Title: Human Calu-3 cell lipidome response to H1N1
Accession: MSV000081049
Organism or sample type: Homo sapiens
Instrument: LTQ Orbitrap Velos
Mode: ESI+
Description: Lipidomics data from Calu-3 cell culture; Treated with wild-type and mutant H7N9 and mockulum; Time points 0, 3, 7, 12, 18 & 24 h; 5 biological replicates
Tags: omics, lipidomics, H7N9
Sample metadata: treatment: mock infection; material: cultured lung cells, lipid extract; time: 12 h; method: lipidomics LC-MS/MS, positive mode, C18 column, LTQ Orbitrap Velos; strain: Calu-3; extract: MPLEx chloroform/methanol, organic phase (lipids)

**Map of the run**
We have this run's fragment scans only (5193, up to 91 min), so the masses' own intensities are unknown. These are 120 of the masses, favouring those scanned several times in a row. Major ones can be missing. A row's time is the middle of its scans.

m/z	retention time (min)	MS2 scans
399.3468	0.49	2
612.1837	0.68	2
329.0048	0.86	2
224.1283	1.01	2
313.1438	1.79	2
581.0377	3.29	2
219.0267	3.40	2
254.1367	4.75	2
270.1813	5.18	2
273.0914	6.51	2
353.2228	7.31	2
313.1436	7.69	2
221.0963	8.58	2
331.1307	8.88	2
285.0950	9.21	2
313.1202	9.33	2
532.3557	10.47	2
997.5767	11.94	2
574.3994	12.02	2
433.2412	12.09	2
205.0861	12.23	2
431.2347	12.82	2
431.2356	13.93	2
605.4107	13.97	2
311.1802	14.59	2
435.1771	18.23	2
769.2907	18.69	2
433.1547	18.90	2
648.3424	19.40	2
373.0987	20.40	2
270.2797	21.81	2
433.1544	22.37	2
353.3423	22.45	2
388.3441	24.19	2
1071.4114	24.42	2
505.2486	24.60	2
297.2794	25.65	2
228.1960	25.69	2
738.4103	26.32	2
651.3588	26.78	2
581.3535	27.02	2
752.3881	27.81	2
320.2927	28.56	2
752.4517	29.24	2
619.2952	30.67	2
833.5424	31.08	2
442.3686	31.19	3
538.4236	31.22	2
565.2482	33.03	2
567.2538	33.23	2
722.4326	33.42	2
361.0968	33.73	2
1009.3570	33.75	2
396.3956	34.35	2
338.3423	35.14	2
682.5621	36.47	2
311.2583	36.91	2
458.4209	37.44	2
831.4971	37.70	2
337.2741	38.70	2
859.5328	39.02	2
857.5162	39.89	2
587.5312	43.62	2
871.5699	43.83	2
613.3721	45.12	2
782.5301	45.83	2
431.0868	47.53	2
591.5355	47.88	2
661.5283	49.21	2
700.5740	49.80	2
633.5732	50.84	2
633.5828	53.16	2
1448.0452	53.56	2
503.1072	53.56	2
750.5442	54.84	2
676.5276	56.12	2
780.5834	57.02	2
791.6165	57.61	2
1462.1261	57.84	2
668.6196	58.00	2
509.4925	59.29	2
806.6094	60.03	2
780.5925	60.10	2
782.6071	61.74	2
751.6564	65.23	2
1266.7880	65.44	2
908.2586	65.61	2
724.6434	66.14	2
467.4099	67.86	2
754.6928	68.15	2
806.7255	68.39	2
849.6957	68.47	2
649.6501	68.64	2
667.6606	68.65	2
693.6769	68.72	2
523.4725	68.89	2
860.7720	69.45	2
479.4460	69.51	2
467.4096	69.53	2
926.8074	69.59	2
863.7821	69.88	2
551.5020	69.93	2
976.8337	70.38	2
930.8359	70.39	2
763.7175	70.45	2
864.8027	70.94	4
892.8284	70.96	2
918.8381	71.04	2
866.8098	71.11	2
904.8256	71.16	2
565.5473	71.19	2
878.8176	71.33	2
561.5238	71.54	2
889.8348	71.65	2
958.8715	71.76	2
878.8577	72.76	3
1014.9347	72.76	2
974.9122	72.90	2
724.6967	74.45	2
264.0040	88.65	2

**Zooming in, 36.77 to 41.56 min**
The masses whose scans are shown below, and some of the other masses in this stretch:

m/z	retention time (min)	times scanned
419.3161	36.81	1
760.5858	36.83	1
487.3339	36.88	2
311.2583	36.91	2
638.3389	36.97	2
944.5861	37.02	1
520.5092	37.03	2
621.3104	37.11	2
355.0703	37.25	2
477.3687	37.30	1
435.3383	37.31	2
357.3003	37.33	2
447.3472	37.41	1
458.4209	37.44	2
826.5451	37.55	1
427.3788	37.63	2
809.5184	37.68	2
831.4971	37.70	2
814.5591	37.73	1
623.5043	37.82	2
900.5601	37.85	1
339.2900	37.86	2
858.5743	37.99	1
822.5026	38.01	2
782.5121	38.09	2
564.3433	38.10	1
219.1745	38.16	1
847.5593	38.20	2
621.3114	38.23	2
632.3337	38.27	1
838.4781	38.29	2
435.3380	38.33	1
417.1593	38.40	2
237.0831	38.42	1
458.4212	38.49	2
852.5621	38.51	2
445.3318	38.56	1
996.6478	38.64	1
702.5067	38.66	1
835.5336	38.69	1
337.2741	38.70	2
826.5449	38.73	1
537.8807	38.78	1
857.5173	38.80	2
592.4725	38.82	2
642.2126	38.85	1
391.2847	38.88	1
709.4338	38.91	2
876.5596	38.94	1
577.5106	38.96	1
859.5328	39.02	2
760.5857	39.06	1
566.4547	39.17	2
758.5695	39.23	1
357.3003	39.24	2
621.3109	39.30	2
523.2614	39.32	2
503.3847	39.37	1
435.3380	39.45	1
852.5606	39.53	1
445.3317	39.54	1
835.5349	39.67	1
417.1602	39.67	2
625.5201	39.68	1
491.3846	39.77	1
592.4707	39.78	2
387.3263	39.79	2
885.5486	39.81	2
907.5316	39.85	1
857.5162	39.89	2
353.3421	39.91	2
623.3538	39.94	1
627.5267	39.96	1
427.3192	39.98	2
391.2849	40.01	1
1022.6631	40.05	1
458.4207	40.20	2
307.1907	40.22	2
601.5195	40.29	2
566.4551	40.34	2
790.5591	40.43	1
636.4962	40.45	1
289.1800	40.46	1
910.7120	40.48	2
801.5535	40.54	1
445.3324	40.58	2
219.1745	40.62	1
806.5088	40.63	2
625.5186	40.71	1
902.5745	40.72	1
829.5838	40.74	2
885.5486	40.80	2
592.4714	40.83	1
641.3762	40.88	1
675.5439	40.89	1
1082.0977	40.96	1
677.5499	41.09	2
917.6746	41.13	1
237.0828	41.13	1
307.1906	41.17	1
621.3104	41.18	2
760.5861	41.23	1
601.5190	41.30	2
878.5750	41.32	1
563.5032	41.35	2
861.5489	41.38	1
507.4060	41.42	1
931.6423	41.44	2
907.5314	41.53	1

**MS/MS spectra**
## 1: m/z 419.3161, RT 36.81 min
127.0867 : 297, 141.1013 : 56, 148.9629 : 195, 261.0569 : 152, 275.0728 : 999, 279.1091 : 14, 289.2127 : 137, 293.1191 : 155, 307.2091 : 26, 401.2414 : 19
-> Ion formula C26H43O4+; adduct and structure open. A better scan would help confirm this. Some main peaks are unassigned, so the spectrum may be mixed.

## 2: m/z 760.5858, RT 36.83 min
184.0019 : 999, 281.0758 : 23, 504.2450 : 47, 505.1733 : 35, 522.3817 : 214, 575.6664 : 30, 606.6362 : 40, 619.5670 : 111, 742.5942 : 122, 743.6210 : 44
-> Ion formula C42H83NO8P+; adduct and structure open. A better scan would help confirm this.

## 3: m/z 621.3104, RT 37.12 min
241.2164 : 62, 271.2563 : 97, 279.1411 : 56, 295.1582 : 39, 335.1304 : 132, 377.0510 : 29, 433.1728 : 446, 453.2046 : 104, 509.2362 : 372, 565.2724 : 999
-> Ion formula C33H51O7P2+; adduct and structure open. A better scan would help confirm this.

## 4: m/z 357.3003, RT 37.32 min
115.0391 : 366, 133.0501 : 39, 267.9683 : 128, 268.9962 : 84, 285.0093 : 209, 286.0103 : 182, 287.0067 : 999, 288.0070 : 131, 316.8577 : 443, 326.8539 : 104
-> Ion formula probably C21H41O4+. A better scan would help confirm this.

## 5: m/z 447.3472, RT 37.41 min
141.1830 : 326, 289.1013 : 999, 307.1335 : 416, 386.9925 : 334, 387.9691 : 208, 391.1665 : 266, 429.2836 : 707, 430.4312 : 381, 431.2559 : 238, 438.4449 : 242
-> Ion formula probably C28H47O4+. Some main peaks are unassigned, so the spectrum may be mixed.

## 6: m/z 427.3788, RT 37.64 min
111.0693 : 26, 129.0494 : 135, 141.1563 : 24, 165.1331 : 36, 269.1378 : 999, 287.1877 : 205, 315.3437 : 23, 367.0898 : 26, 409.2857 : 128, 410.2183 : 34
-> Ion formula C26H51O4+; adduct and structure open. A better scan would help confirm this. Some main peaks are unassigned, so the spectrum may be mixed.

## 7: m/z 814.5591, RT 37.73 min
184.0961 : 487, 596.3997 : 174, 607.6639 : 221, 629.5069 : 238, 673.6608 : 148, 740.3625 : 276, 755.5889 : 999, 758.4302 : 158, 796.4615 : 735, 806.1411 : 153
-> Ion formula probably C44H81NO10P+.

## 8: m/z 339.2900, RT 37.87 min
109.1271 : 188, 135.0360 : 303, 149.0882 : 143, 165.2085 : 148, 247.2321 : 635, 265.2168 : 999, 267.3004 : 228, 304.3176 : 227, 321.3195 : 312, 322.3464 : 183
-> Ion formula probably C21H39O3+.

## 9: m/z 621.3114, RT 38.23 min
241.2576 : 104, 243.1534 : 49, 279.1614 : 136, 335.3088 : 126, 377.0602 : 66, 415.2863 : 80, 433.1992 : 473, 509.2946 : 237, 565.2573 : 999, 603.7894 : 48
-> Ion formula C33H51O7P2+; adduct and structure open. A better scan would help confirm this.

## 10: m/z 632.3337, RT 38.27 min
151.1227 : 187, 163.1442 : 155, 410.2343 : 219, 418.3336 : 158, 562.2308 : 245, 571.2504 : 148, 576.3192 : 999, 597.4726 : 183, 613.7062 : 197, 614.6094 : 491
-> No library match. Formula: undetermined. By mass alone: 163.1442 C7H19N2O2+, 151.1227 C9H15N2+.

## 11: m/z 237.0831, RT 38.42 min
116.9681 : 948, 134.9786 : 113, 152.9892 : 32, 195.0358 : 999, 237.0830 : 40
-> Likely inorganic or metal-containing ion. Confidence 0.93.

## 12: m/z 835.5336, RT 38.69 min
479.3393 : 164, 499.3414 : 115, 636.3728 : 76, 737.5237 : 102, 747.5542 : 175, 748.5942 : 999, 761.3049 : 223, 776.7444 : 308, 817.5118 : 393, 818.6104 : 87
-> Ion formula probably C48H76NaO10+.

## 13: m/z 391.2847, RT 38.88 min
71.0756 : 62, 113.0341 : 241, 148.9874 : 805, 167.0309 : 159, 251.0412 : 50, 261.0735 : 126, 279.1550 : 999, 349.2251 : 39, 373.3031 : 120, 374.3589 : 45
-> Ion formula probably C24H39O4+. A better scan would help confirm this. Some main peaks are unassigned, so the spectrum may be mixed.

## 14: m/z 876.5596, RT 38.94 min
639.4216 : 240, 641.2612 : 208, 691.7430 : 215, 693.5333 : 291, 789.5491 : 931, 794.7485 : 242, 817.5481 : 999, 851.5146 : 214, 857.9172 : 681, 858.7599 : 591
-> Ion formula probably C43H84NNaO13P+. This ion alone may not settle the call.

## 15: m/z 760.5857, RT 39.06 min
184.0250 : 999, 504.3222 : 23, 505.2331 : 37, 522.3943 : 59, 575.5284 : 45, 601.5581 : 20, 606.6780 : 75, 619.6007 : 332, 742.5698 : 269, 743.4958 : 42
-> Ion formula C42H83NO8P+; adduct and structure open. Confidence 0.94.
Assigned peaks:
  184.0250 = C7H6NO5+
  522.3943 = C27H57NO6P+
  619.6007 = C41H79O3+

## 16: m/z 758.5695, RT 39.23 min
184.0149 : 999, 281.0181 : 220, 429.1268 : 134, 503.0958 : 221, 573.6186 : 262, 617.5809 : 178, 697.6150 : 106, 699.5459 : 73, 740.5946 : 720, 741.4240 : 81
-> C42H81NO8P+; most likely C42H80NO8P as [M+H]+. No structure assigned. Confidence 0.88.

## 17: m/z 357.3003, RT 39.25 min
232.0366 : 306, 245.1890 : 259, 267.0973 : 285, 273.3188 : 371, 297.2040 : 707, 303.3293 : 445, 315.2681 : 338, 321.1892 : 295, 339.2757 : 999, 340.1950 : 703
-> Ion formula C21H41O4+; adduct and structure open. A better scan would help confirm this.

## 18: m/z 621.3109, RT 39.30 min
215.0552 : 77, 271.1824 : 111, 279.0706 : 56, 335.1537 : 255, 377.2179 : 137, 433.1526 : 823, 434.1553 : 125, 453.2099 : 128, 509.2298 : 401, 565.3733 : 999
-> Ion formula C33H51O7P2+; adduct and structure open. A better scan would help confirm this.

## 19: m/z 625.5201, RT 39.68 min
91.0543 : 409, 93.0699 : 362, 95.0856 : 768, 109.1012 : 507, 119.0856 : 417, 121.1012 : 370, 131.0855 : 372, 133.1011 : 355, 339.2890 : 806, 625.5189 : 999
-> C41H69O4+; most likely C41H70O5 as [M+H-H2O]+. No structure assigned. Confidence 0.98. Likely class: Glycerolipids.
Assigned peaks:
  91.0543 = C7H7+
  93.0699 = C7H9+
  95.0856 = C7H11+
  109.1012 = C8H13+
  119.0856 = C9H11+
  121.1012 = C9H13+
  131.0855 = C10H11+
  133.1011 = C10H13+
  339.2890 = C21H39O3+
  625.5189 = C41H69O4+ precursor

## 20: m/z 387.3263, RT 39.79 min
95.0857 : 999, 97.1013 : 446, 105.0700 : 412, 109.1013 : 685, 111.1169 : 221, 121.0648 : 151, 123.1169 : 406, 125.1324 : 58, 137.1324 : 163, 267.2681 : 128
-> Ion formula C26H43O2+; adduct and structure open. Confidence 0.99.
Assigned peaks:
  95.0857 = C7H11+
  97.1013 = C7H13+
  105.0700 = C8H9+
  109.1013 = C8H13+
  111.1169 = C8H15+
  121.0648 = C8H9O+
  123.1169 = C9H15+
  125.1324 = C9H17+
  137.1324 = C10H17+
  267.2681 = C18H35O+

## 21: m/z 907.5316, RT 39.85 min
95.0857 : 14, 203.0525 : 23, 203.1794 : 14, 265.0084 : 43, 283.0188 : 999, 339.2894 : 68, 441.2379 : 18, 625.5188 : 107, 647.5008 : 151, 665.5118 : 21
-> C47H81NaO13P+; most likely C47H81O13P as [M+Na]+. No structure assigned. Confidence 0.98.
Assigned peaks:
  265.0084 = C6H11NaO8P+
  283.0188 = C6H13NaO9P+
  339.2894 = C21H39O3+

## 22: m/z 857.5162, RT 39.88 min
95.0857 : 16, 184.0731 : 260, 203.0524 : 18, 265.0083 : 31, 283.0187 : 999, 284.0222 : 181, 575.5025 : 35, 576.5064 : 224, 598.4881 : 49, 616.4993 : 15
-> C43H79NaO13P+; most likely C43H79O13P as [M+Na]+. No structure assigned. Confidence 0.95.
Assigned peaks:
  283.0187 = C6H13NaO9P+

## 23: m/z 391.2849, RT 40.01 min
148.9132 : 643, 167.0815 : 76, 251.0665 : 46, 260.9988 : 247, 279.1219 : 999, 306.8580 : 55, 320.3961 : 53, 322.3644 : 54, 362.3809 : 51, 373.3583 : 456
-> Ion formula probably C24H39O4+. A better scan would help confirm this. Some main peaks are unassigned, so the spectrum may be mixed.

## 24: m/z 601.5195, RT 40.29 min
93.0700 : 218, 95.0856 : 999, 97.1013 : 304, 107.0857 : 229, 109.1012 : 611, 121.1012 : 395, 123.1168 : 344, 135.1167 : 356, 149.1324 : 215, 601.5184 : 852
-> C39H69O4+; most likely C39H70O5 as [M+H-H2O]+. No structure assigned. Confidence 0.83.
Assigned peaks:
  93.0700 = C7H9+
  95.0856 = C7H11+
  97.1013 = C7H13+
  107.0857 = C8H11+
  109.1012 = C8H13+
  121.1012 = C9H13+
  123.1168 = C9H15+
  135.1167 = C10H15+
  149.1324 = C11H17+
  601.5184 = C39H69O4+ precursor

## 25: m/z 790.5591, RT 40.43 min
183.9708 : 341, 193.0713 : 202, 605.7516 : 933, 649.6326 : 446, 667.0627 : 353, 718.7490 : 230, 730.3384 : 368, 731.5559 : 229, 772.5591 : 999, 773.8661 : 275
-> Ion formula probably C42H81NO10P+. A better scan would help confirm this.

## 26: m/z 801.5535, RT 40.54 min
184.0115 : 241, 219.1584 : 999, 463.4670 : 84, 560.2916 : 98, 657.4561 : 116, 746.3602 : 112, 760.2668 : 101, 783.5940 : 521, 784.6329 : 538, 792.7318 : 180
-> Ion formula probably C48H73N4O6+. This ion alone may not settle the call.

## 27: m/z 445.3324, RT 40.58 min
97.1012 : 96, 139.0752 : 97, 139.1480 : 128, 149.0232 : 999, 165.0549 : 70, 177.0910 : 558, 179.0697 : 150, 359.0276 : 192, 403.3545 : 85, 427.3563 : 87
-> Ion formula probably C28H45O4+. A better scan would help confirm this. Confidence 0.79.
Assigned peaks:
  97.1012 = C7H13+
  139.0752 = C8H11O2+
  139.1480 = C10H19+
  149.0232 = C8H5O3+
  165.0549 = C9H9O3+
  177.0910 = C11H13O2+
  179.0697 = C10H11O3+

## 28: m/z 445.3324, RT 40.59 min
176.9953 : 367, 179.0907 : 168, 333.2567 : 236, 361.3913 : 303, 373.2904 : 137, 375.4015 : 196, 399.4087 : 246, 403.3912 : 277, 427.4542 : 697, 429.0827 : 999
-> Ion formula probably C28H45O4+. A better scan would help confirm this. Some main peaks are unassigned, so the spectrum may be mixed.

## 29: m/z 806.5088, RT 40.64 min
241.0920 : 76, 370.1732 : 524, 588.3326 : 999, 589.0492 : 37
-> C48H69N3NaO6+; most likely C48H69N3O6 as [M+Na]+. No structure assigned. A better scan would help confirm this. Confidence 0.75.
Assigned peaks:
  370.1732 = C18H25N3NaO4+

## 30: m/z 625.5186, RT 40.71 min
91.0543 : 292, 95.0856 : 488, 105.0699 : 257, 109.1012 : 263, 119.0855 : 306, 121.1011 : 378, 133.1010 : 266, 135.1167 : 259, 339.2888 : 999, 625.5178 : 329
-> C41H69O4+; most likely C41H70O5 as [M+H-H2O]+. No structure assigned. Confidence 0.98. Likely class: Glycerolipids.
Assigned peaks:
  91.0543 = C7H7+
  95.0856 = C7H11+
  105.0699 = C8H9+
  109.1012 = C8H13+
  119.0855 = C9H11+
  121.1011 = C9H13+
  133.1010 = C10H13+
  135.1167 = C10H15+
  339.2888 = C21H39O3+
  625.5178 = C41H69O4+ precursor

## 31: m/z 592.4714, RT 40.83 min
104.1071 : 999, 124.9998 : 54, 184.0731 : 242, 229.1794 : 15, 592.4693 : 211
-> Lipid LPC O-24:1 (C32H66NO6P, [M+H]+); chains and positions are not fixed. Confidence 0.94.
Assigned peaks:
  104.1071 = C5H14NO+
  124.9998 = C2H6O4P+
  184.0731 = C5H15NO4P+
  592.4693 = C32H67NO6P+ precursor

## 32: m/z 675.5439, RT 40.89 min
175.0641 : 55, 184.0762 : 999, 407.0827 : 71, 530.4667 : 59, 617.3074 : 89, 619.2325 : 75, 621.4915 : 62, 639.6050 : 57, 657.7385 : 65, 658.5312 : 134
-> Lipid SM 32:1;O2 (C37H75N2O6P, [M+H]+); chains and positions are not fixed. Confidence 0.95.
Assigned peaks:
  184.0762 = C12H10NO+

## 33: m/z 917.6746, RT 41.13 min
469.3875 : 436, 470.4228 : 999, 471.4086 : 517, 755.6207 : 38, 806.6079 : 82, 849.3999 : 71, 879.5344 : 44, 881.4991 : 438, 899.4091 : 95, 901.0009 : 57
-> Ion formula probably C53H94N2O8P+. Confidence 0.55.
Assigned peaks:
  469.3875 = C28H53O5+
  806.6079 = C47H85NO7P+

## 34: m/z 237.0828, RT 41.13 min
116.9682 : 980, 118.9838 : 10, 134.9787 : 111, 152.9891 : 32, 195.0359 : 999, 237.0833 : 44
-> Likely inorganic or metal-containing ion. Confidence 0.93.

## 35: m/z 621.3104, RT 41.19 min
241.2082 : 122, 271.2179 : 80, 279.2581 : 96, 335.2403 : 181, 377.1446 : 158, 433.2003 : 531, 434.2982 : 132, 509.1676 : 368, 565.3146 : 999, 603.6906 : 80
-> Ion formula C33H51O7P2+; adduct and structure open. A better scan would help confirm this.

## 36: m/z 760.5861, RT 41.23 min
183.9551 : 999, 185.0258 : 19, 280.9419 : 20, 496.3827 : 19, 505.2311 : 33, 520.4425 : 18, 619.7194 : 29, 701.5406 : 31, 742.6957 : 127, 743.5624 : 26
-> Ion formula probably C42H83NO8P+. A better scan would help confirm this. Confidence 0.87.

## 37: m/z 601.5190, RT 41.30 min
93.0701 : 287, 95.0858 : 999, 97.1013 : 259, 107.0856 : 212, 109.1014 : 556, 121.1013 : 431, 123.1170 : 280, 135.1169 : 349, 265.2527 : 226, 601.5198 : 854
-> C39H69O4+; most likely C39H70O5 as [M+H-H2O]+. No structure assigned. Confidence 0.83.
Assigned peaks:
  93.0701 = C7H9+
  95.0858 = C7H11+
  97.1013 = C7H13+
  107.0856 = C8H11+
  109.1014 = C8H13+
  121.1013 = C9H13+
  123.1170 = C9H15+
  135.1169 = C10H15+
  265.2527 = C18H33O+
  601.5198 = C39H69O4+ precursor

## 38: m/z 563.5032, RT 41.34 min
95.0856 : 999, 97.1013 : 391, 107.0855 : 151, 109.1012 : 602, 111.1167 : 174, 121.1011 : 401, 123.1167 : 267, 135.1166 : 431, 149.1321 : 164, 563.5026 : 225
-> Ion formula probably C36H67O4+.
Assigned peaks:
  95.0856 = C7H11+
  97.1013 = C7H13+
  107.0855 = C8H11+
  109.1012 = C8H13+
  111.1167 = C8H15+
  121.1011 = C9H13+
  123.1167 = C9H15+
  135.1166 = C10H15+
  149.1321 = C11H17+
  563.5026 = C36H67O4+ precursor

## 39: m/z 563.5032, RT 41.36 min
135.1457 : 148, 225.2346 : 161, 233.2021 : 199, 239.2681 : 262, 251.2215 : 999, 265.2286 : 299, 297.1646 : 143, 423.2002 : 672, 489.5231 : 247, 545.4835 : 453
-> Ion formula C36H67O4+; adduct and structure open. A better scan would help confirm this.

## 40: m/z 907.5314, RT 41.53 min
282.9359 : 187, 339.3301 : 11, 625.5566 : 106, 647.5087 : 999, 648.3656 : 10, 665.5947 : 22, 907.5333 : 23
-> A weak lead: PI 38:5, C47H81O13P, [M+Na]+. Confidence 0.58.
Assigned peaks:
  625.5566 = C42H73O3+
  647.5087 = C36H71O9+
  907.5333 = C47H81NaO13P+ precursor

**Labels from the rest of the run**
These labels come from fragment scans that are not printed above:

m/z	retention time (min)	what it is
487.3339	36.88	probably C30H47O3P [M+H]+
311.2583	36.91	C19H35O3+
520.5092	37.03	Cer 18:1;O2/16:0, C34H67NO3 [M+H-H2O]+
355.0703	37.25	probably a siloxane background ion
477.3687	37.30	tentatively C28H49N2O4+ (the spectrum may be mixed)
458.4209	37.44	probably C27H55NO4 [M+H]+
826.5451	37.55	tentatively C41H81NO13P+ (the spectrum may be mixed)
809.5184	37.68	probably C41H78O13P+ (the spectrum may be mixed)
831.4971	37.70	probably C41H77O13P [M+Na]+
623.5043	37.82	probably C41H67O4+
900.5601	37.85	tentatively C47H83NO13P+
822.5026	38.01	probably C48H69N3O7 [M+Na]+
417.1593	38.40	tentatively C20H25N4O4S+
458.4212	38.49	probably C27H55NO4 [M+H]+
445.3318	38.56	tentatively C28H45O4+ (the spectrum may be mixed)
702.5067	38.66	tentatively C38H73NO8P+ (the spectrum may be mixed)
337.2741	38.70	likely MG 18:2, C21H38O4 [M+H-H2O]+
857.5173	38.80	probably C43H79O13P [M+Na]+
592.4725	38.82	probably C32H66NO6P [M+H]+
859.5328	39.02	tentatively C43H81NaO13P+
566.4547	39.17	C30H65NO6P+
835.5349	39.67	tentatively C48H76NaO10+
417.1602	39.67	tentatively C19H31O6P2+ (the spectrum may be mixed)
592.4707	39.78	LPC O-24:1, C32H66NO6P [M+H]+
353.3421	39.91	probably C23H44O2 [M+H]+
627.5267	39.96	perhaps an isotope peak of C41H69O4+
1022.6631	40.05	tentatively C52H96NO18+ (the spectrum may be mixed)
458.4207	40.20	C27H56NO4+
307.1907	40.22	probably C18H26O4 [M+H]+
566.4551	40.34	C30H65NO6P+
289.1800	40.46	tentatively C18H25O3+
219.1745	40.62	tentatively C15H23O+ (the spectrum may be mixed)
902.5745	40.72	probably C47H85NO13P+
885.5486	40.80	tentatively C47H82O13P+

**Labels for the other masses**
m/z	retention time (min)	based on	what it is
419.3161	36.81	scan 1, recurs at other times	probably C26H43O4+ (the spectrum may be mixed) (perhaps background, or a peak's tail)
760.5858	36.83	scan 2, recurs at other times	probably C42H83NO8P+ (perhaps background, or a peak's tail)
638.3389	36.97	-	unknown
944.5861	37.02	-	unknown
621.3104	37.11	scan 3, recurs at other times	probably C33H51O7P2+ (perhaps background, or a peak's tail)
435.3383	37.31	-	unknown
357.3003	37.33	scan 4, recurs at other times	tentatively C21H41O4+ (perhaps background, or a peak's tail)
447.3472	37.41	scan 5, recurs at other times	tentatively C28H47O4+ (the spectrum may be mixed) (perhaps background, or a peak's tail)
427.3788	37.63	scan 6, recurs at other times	probably C26H51O4+ (the spectrum may be mixed) (perhaps background, or a peak's tail)
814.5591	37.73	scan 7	tentatively C44H81NO10P+
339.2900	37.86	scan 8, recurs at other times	tentatively C21H39O3+ (perhaps background, or a peak's tail)
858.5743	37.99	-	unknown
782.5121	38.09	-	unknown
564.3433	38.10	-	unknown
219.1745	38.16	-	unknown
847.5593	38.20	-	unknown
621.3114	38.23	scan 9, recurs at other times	probably C33H51O7P2+ (perhaps background, or a peak's tail)
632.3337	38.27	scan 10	unknown
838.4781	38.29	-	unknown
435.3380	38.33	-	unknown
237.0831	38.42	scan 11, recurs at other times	probably an inorganic or metal-containing ion (perhaps background, or a peak's tail)
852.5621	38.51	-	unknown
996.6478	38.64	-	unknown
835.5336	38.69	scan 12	tentatively C48H76NaO10+
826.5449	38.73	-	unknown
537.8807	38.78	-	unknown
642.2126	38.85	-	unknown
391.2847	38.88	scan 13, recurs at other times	tentatively C24H39O4+ (the spectrum may be mixed) (perhaps background, or a peak's tail)
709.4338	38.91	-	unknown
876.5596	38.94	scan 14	tentatively C43H84NNaO13P+
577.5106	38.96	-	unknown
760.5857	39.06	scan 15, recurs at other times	C42H83NO8P+ (perhaps background, or a peak's tail)
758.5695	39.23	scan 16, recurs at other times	probably C42H80NO8P [M+H]+ (perhaps background, or a peak's tail)
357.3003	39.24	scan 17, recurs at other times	probably C21H41O4+ (perhaps background, or a peak's tail)
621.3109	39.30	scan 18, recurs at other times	probably C33H51O7P2+ (perhaps background, or a peak's tail)
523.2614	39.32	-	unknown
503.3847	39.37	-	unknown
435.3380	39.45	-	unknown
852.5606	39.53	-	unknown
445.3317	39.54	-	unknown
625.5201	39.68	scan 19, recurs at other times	probably C41H70O5 [M+H-H2O]+ (perhaps background, or a peak's tail)
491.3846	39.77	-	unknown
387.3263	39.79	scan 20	C26H43O2+
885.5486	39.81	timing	probably [M+H]+ of the molecule that gives 907.5316 (C47H81O13P)
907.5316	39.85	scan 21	probably C47H81O13P [M+Na]+
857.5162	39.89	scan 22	probably C43H79O13P [M+Na]+
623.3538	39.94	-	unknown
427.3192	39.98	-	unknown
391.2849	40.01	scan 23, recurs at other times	tentatively C24H39O4+ (the spectrum may be mixed) (perhaps background, or a peak's tail)
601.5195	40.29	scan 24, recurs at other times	probably C39H70O5 [M+H-H2O]+ (perhaps background, or a peak's tail)
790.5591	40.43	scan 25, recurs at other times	tentatively C42H81NO10P+ (perhaps background, or a peak's tail)
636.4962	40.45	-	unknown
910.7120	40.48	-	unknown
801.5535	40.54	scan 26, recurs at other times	tentatively C48H73N4O6+ (perhaps background, or a peak's tail)
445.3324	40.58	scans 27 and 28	tentatively C28H45O4+
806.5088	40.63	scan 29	probably C48H69N3O6 [M+Na]+
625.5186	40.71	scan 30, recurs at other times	probably C41H70O5 [M+H-H2O]+ (perhaps background, or a peak's tail)
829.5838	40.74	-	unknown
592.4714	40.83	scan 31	LPC O-24:1, C32H66NO6P [M+H]+
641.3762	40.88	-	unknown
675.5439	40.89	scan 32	SM 32:1;O2, C37H75N2O6P [M+H]+
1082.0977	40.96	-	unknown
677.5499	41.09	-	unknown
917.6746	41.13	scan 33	tentatively C53H94N2O8P+
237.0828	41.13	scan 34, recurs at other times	probably an inorganic or metal-containing ion (perhaps background, or a peak's tail)
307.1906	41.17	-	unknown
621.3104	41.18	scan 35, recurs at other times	probably C33H51O7P2+ (perhaps background, or a peak's tail)
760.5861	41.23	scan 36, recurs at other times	tentatively C42H83NO8P+ (perhaps background, or a peak's tail)
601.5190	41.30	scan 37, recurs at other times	probably C39H70O5 [M+H-H2O]+ (perhaps background, or a peak's tail)
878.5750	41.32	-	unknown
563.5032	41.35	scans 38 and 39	tentatively C36H67O4+
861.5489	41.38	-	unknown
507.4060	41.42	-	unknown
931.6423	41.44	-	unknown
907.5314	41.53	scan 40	tentatively PI 38:5, C47H81O13P [M+Na]+

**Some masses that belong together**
- At 39.85 min, 2 masses probably come from one molecule, C47H81O13P: 907.5316 [M+Na]+ and 885.5486 [M+H]+.